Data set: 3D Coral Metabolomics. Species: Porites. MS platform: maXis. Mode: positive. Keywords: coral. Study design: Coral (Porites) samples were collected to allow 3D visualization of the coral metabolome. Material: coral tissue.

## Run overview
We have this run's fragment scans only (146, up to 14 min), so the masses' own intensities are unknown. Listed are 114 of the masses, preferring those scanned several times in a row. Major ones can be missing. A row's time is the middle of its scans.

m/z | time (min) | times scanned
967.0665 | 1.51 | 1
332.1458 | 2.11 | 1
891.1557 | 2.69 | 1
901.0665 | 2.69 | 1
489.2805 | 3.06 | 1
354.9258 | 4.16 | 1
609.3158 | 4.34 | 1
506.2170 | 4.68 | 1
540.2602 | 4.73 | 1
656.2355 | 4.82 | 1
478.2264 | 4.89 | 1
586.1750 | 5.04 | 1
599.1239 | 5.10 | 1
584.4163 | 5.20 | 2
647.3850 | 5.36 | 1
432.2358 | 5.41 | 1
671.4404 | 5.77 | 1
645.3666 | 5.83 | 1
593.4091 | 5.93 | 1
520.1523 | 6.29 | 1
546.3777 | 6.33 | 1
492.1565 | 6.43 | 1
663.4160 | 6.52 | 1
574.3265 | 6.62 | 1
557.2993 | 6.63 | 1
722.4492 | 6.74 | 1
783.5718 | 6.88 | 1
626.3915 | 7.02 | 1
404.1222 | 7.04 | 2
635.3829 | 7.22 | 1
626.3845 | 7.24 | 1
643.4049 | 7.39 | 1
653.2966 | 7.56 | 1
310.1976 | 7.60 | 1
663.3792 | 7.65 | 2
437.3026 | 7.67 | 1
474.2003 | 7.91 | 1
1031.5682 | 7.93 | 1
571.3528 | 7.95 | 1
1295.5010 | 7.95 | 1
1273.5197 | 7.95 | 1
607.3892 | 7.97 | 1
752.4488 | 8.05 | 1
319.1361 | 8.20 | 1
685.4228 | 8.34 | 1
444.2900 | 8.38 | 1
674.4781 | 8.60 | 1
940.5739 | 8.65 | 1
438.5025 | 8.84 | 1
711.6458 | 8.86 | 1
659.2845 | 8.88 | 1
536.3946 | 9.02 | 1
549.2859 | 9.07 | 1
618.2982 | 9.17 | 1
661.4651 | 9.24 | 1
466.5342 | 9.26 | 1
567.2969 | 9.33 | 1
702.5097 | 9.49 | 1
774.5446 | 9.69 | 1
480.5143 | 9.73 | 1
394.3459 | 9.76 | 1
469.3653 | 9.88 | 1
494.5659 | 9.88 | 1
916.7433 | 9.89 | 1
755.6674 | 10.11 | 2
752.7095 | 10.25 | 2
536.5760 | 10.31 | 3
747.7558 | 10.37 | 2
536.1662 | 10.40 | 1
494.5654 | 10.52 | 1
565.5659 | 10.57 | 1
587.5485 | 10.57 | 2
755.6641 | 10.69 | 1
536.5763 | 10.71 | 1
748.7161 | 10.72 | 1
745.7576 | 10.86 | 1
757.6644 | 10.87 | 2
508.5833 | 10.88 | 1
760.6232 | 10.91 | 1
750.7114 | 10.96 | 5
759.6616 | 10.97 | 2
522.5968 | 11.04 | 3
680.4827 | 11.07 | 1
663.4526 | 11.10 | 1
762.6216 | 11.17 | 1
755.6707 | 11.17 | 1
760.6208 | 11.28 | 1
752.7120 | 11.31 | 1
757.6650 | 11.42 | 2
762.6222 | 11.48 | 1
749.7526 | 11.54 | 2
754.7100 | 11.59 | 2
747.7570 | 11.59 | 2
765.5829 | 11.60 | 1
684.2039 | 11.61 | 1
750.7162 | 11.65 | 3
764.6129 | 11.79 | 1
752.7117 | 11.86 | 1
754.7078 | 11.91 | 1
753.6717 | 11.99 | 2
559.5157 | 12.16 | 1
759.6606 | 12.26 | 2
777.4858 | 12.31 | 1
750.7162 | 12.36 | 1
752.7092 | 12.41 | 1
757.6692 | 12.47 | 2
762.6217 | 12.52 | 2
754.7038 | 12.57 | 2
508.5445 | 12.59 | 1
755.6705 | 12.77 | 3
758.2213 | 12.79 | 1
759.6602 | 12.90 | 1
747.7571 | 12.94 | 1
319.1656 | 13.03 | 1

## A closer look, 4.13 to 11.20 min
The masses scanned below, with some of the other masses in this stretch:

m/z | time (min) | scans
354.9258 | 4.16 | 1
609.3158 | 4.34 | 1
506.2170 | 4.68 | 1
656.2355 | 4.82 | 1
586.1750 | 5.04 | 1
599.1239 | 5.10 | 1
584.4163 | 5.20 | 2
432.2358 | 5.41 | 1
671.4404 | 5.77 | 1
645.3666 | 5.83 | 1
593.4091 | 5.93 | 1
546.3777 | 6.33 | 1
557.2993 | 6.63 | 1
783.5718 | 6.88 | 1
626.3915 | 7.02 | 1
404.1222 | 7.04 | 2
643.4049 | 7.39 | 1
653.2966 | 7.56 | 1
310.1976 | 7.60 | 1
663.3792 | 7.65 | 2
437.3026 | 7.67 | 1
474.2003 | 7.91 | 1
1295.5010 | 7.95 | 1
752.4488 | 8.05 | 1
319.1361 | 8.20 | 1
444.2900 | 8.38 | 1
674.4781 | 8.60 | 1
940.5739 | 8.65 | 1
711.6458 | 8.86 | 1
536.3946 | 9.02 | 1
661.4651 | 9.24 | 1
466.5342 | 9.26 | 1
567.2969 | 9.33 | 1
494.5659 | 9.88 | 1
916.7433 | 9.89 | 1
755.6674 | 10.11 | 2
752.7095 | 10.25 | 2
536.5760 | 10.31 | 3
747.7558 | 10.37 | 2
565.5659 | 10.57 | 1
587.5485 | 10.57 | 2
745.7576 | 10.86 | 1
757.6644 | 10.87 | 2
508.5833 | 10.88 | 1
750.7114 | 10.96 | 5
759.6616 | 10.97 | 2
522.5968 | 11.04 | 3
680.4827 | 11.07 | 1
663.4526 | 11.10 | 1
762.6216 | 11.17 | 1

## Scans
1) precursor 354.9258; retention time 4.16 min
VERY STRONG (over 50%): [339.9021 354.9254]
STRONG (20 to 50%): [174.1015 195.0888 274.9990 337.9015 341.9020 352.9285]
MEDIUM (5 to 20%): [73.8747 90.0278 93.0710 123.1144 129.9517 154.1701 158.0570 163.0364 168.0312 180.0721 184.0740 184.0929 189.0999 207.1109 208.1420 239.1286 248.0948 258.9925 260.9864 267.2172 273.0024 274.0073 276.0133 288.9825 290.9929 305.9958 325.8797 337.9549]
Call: Mass differences fit NH3 to 337.9015. Fragments with one fitting formula: 93.0710 C7H9+.

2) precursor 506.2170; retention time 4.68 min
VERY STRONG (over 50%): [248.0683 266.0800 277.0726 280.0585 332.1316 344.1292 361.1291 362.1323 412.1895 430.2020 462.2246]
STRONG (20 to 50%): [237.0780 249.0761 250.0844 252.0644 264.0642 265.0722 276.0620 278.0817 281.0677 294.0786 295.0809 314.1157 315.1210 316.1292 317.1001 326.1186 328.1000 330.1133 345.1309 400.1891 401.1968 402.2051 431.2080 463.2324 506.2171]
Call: Tentative composition C29H32NO7+.
Peaks: 506.2171: precursor; 462.2246: C28H32NO5+ (CO2 lost); 430.2020: C27H28NO4+ (C2H4O3 lost); 412.1895: C27H26NO3+ (C2H6O4 lost); 402.2051: C26H28NO3+ (C3H4O4 lost); 401.1968: C23H29O6+ (C6H3NO lost); 400.1891: C26H26NO3+ (C3H6O4 lost); 361.1291: C19H21O7+ (C10H11N lost); 344.1292: C22H18NO3+ (C7H14O4 lost); 330.1133: C21H16NO3+ (C8H16O4 lost); 326.1186: C22H16NO2+ (C7H16O5 lost); 317.1001: C17H17O6+ (C12H15NO lost); 315.1210: C18H19O5+ (C11H13NO2 lost); 314.1157: C21H16NO2+ (C8H16O5 lost); 295.0809: C14H15O7+; 278.0817: C17H12NO3+; 266.0800: C16H12NO3+; 265.0722: C13H13O6+; 264.0642: C16H10NO3+; 252.0644: C15H10NO3+; 249.0761: C13H13O5+

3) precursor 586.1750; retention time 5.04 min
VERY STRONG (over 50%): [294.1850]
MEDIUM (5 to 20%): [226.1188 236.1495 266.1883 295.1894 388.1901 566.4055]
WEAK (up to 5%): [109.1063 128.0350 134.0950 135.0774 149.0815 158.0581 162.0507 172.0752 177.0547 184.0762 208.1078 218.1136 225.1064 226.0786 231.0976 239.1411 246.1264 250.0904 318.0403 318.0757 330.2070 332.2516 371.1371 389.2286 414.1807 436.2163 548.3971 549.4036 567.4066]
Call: Tentative composition C25H32NO15+.
Peaks: 330.2070: C20H28NO3+; 294.1850: C20H24NO+; 236.1495: C10H22NO5+; 184.0762: C12H10NO+

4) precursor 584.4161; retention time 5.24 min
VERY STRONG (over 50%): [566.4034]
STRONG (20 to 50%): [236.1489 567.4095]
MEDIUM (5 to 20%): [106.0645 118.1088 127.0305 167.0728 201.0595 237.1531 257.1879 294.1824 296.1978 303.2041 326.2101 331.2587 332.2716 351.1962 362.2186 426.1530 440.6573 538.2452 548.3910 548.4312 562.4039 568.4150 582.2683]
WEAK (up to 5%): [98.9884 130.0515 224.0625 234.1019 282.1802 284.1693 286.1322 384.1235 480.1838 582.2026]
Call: Tentative composition C32H58NO8+.
Peaks: 566.4034: C32H56NO7+ (H2O lost); 548.3910: C32H54NO6+ (2 H2O lost); 362.2186: C17H32NO7+; 284.1693: C11H26NO7+; 257.1879: C18H25O+; 236.1489: C10H22NO5+; 201.0595: C5H13O8+; 106.0645: C7H8N+

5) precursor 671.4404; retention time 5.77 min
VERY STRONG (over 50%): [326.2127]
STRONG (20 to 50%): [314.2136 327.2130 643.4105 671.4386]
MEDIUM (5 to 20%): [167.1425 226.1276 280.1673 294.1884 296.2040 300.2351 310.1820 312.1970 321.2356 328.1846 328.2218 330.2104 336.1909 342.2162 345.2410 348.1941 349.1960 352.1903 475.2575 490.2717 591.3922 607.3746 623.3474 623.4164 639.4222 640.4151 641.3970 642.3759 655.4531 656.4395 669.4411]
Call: Mass differences fit C2H4 to 643.4105.

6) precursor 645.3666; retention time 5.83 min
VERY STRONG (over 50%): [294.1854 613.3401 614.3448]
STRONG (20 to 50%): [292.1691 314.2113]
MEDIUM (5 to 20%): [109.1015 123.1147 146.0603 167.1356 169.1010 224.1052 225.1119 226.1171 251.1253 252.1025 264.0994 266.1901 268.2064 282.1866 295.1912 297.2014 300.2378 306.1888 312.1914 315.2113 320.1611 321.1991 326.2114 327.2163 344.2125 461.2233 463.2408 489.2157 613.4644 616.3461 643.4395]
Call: Mass differences fit CH4O to 613.3401. Fragments with one fitting formula: 169.1010 C13H13+, 109.1015 C8H13+.

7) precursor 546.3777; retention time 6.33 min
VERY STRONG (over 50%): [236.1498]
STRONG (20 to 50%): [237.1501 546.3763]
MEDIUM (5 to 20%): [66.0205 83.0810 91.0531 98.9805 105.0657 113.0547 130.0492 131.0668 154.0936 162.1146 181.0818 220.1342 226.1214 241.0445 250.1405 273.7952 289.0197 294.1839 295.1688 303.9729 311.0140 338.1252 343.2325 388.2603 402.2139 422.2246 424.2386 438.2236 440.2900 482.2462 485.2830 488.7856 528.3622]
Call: A weak lead: LDGTS 22:6, C32H51NO6, [M+H]+.
Peaks: 546.3763: precursor; 295.1688: C20H23O2+; 294.1839: C20H24NO+; 237.1501: C14H21O3+; 236.1498: C10H22NO5+; 226.1214: C15H16NO+; 220.1342: C13H18NO2+; 130.0492: C5H8NO3+; 91.0531: C7H7+

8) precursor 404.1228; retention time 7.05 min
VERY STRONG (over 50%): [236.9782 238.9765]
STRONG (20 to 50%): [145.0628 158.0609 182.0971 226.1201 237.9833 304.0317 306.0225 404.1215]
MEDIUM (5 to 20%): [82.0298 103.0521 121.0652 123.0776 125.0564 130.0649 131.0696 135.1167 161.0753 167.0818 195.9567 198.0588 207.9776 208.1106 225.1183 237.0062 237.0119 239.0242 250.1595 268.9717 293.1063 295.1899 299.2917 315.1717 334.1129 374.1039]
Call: Fragments with one fitting formula: 135.1167 C10H15+, 130.0649 C9H8N+, 82.0298 C4H4NO+.

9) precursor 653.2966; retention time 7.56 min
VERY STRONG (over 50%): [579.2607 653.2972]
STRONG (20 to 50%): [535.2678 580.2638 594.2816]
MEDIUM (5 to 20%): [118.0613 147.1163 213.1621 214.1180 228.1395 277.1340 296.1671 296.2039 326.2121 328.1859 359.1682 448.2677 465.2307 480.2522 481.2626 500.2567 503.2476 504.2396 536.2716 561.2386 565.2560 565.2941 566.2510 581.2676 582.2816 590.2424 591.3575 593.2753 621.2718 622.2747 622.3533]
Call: Likely formula C37H40N4O7 ([M+H]+, ion C37H41N4O7+).
Peaks: 653.2972: precursor; 621.2718: C36H37N4O6+ (CH4O lost); 593.2753: C35H37N4O5+ (C2H4O2 lost); 582.2816: C36H40NO6+ (CHN3O lost); 579.2607: C34H35N4O5+ (C3H6O2 lost); 566.2510: C35H36NO6+ (C2H5N3O lost); 328.1859: C15H26N3O5+; 326.2121: C21H28NO2+; 277.1340: C18H17N2O+; 228.1395: C15H18NO+; 214.1180: C9H16N3O3+; 213.1621: C16H21+; 147.1163: C11H15+; 118.0613: C3H8N3O2+
Candidates for C37H40N4O7 [M+H]+, with the chance of each: C=Cc1c2[nH]c(c1C)C=C1N=C(C(=C(O)C(=O)OC)C3=NC(=CC4=NC(=C2)C(C)=C4CC)C(C)=C3C(=O)OC)C(CCC(=O)OC)C1C, p=0.12; other, p=0.88

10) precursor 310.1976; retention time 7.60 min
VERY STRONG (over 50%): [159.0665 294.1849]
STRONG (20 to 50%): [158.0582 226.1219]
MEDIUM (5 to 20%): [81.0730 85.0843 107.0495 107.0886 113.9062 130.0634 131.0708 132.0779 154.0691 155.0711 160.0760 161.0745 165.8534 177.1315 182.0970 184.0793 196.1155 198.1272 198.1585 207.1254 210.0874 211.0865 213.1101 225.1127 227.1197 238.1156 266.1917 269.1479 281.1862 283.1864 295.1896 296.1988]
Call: No annotation.

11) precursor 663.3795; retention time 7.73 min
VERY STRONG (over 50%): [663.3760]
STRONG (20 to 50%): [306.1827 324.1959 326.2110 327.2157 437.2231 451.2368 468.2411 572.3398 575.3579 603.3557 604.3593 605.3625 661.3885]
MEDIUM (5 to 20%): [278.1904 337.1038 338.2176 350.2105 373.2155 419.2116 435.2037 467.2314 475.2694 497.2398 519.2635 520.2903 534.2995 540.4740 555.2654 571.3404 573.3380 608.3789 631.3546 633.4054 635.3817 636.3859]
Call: Mass differences fit CO to 635.3817, CH4O to 631.3546, C2H4O2 to 603.3557.

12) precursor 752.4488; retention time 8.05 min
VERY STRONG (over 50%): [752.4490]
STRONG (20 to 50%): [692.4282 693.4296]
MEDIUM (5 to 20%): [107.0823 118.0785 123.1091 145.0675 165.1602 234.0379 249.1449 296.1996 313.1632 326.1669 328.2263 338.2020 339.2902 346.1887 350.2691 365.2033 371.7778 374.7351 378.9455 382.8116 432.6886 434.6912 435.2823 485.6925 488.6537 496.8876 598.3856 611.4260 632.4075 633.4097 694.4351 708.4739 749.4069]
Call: Mass differences fit C2H4O2 to 692.4282, C2H8NO4P to 611.4260.

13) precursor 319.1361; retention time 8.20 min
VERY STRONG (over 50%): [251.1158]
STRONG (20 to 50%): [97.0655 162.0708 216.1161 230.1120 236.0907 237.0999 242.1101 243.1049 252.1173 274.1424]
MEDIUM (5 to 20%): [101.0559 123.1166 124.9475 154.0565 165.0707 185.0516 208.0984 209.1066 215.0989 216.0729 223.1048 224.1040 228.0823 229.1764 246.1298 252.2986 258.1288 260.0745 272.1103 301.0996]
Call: Fragments with one fitting formula: 123.1166 C9H15+, 97.0655 C6H9O+.

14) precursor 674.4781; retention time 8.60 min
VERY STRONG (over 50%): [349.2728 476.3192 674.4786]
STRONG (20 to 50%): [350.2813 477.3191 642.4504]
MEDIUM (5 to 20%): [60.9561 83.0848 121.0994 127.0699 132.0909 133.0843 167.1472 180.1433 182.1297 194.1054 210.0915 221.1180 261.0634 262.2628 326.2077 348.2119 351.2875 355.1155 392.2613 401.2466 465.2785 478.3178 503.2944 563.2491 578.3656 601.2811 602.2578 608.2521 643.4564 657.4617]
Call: Mass differences fit CH4O to 642.4504. Fragments with one fitting formula: 83.0848 C6H11+.

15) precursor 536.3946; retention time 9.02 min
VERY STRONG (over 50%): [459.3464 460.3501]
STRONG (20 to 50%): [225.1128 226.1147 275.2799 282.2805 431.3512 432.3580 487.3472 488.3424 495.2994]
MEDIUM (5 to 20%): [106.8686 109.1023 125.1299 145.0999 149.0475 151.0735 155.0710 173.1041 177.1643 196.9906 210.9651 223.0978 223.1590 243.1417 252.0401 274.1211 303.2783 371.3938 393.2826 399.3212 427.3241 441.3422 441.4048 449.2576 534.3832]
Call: Tentative composition C31H54NO6+.

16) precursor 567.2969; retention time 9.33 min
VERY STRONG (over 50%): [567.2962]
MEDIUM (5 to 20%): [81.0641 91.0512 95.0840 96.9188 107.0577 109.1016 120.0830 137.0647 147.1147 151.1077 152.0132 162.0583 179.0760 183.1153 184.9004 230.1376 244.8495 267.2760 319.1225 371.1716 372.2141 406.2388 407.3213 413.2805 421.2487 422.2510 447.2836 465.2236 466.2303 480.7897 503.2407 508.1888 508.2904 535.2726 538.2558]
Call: Mass differences fit CH4O to 535.2726. Fragments with one fitting formula: 109.1016 C8H13+.

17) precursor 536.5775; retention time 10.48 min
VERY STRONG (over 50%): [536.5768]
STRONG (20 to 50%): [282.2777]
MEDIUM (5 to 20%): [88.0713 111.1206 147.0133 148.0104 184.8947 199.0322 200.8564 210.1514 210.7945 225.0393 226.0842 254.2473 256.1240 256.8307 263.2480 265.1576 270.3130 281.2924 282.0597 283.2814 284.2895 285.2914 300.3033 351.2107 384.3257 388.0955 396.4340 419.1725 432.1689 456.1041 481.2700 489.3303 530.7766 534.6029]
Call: Tentative composition C36H74NO+.

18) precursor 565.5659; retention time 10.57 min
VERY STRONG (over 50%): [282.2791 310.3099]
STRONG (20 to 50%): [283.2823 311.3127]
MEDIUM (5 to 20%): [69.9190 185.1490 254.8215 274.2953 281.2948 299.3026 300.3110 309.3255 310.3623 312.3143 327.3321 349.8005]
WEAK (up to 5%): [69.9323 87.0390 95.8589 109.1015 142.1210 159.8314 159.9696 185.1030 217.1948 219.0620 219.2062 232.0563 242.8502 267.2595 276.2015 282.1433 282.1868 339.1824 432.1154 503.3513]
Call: [M+H]+ of C36H72N2O2; a weak lead is N-[2-(hexadecanoylamino)ethyl]octadecanamide, CCCCCCCCCCCCCCCCCC(=O)NCCNC(=O)CCCCCCCCCCCCCCC or something close to it. A better scan would help confirm this.
Peaks: 310.3099: C20H40NO+; 309.3255: C20H41N2+; 282.2791: C18H36NO+; 281.2948: C18H37N2+; 219.2062: C11H27N2O2+; 217.1948: C16H25+; 109.1015: C8H13+

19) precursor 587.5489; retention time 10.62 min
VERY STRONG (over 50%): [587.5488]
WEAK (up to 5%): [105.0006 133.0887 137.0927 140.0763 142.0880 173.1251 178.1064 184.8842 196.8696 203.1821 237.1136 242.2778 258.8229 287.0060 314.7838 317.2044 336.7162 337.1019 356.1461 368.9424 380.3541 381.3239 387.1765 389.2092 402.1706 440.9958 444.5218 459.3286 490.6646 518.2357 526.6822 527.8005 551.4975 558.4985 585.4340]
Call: Comes out with scan 18, and together they fit one molecule, C36H72N2O2, as [M+H]+ there and [M+Na]+ here. That would make the ion C36H72N2NaO2+.

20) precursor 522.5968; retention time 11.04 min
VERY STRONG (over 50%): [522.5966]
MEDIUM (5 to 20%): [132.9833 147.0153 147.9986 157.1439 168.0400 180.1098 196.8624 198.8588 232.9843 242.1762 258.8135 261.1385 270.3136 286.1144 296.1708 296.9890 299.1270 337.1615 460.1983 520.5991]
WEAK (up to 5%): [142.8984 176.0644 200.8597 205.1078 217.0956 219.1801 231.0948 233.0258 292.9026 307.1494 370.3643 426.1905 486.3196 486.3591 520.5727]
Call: Tentative composition C36H76N+.

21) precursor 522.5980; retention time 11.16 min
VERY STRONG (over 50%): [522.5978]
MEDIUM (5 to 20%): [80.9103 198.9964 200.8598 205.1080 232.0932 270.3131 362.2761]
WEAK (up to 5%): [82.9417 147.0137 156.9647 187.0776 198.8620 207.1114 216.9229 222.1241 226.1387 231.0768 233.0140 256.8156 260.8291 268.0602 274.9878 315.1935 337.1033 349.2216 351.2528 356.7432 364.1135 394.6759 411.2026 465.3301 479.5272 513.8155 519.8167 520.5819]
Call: Tentative composition C36H76N+.

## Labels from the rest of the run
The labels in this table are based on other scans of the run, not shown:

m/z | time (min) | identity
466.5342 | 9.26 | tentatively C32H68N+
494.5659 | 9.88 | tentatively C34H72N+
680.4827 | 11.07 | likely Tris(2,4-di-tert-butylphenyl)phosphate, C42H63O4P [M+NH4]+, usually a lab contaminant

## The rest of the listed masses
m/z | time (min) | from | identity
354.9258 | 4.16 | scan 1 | unknown
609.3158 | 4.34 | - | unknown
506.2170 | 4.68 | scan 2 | tentatively C29H32NO7+
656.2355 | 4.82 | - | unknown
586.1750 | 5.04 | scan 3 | tentatively C25H32NO15+
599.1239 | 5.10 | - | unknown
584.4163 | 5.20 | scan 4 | tentatively C32H58NO8+
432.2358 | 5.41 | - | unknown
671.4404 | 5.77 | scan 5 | unknown
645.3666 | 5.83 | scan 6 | unknown
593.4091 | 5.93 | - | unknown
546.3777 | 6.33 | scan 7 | tentatively LDGTS 22:6, C32H51NO6 [M+H]+
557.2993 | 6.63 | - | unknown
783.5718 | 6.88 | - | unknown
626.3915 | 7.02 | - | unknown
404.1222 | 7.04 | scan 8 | unknown
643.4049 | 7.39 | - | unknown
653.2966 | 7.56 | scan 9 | probably C37H40N4O7 [M+H]+
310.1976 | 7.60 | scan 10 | unknown
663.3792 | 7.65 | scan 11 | unknown
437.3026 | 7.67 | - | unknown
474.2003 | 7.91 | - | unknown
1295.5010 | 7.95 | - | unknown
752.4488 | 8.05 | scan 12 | unknown
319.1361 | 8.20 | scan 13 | unknown
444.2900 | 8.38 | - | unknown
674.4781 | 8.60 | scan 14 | unknown
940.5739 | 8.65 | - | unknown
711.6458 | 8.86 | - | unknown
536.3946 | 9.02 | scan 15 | tentatively C31H54NO6+
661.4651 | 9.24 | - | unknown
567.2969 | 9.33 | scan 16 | unknown
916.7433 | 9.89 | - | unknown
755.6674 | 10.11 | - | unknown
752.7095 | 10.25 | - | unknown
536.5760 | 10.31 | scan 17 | tentatively C36H74NO+
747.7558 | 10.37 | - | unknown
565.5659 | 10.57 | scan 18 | tentatively N-[2-(hexadecanoylamino)ethyl]octadecanamide or an isomer, C36H72N2O2 [M+H]+, usually a lab contaminant
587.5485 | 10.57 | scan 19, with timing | probably [M+Na]+ of the molecule that gives 565.5659 (tentatively N-[2-(hexadecanoylamino)ethyl]octadecanamide or an isomer), usually a lab contaminant
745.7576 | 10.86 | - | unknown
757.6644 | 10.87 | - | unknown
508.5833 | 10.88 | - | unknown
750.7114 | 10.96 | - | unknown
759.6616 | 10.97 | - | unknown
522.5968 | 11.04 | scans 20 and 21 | tentatively C36H76N+
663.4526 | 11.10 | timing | probably [M+H]+ of the molecule that gives 680.4827 (likely Tris(2,4-di-tert-butylphenyl)phosphate), usually a lab contaminant
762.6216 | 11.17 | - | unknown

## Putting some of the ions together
- At 10.57 min, 2 masses probably come from one molecule, tentatively N-[2-(hexadecanoylamino)ethyl]octadecanamide or an isomer (C36H72N2O2), usually a lab contaminant: 565.5659 [M+H]+ and 587.5485 [M+Na]+.
- At 11.07 min, 2 masses probably come from one molecule, likely Tris(2,4-di-tert-butylphenyl)phosphate (C42H63O4P), usually a lab contaminant: 680.4827 [M+NH4]+ and 663.4526 [M+H]+.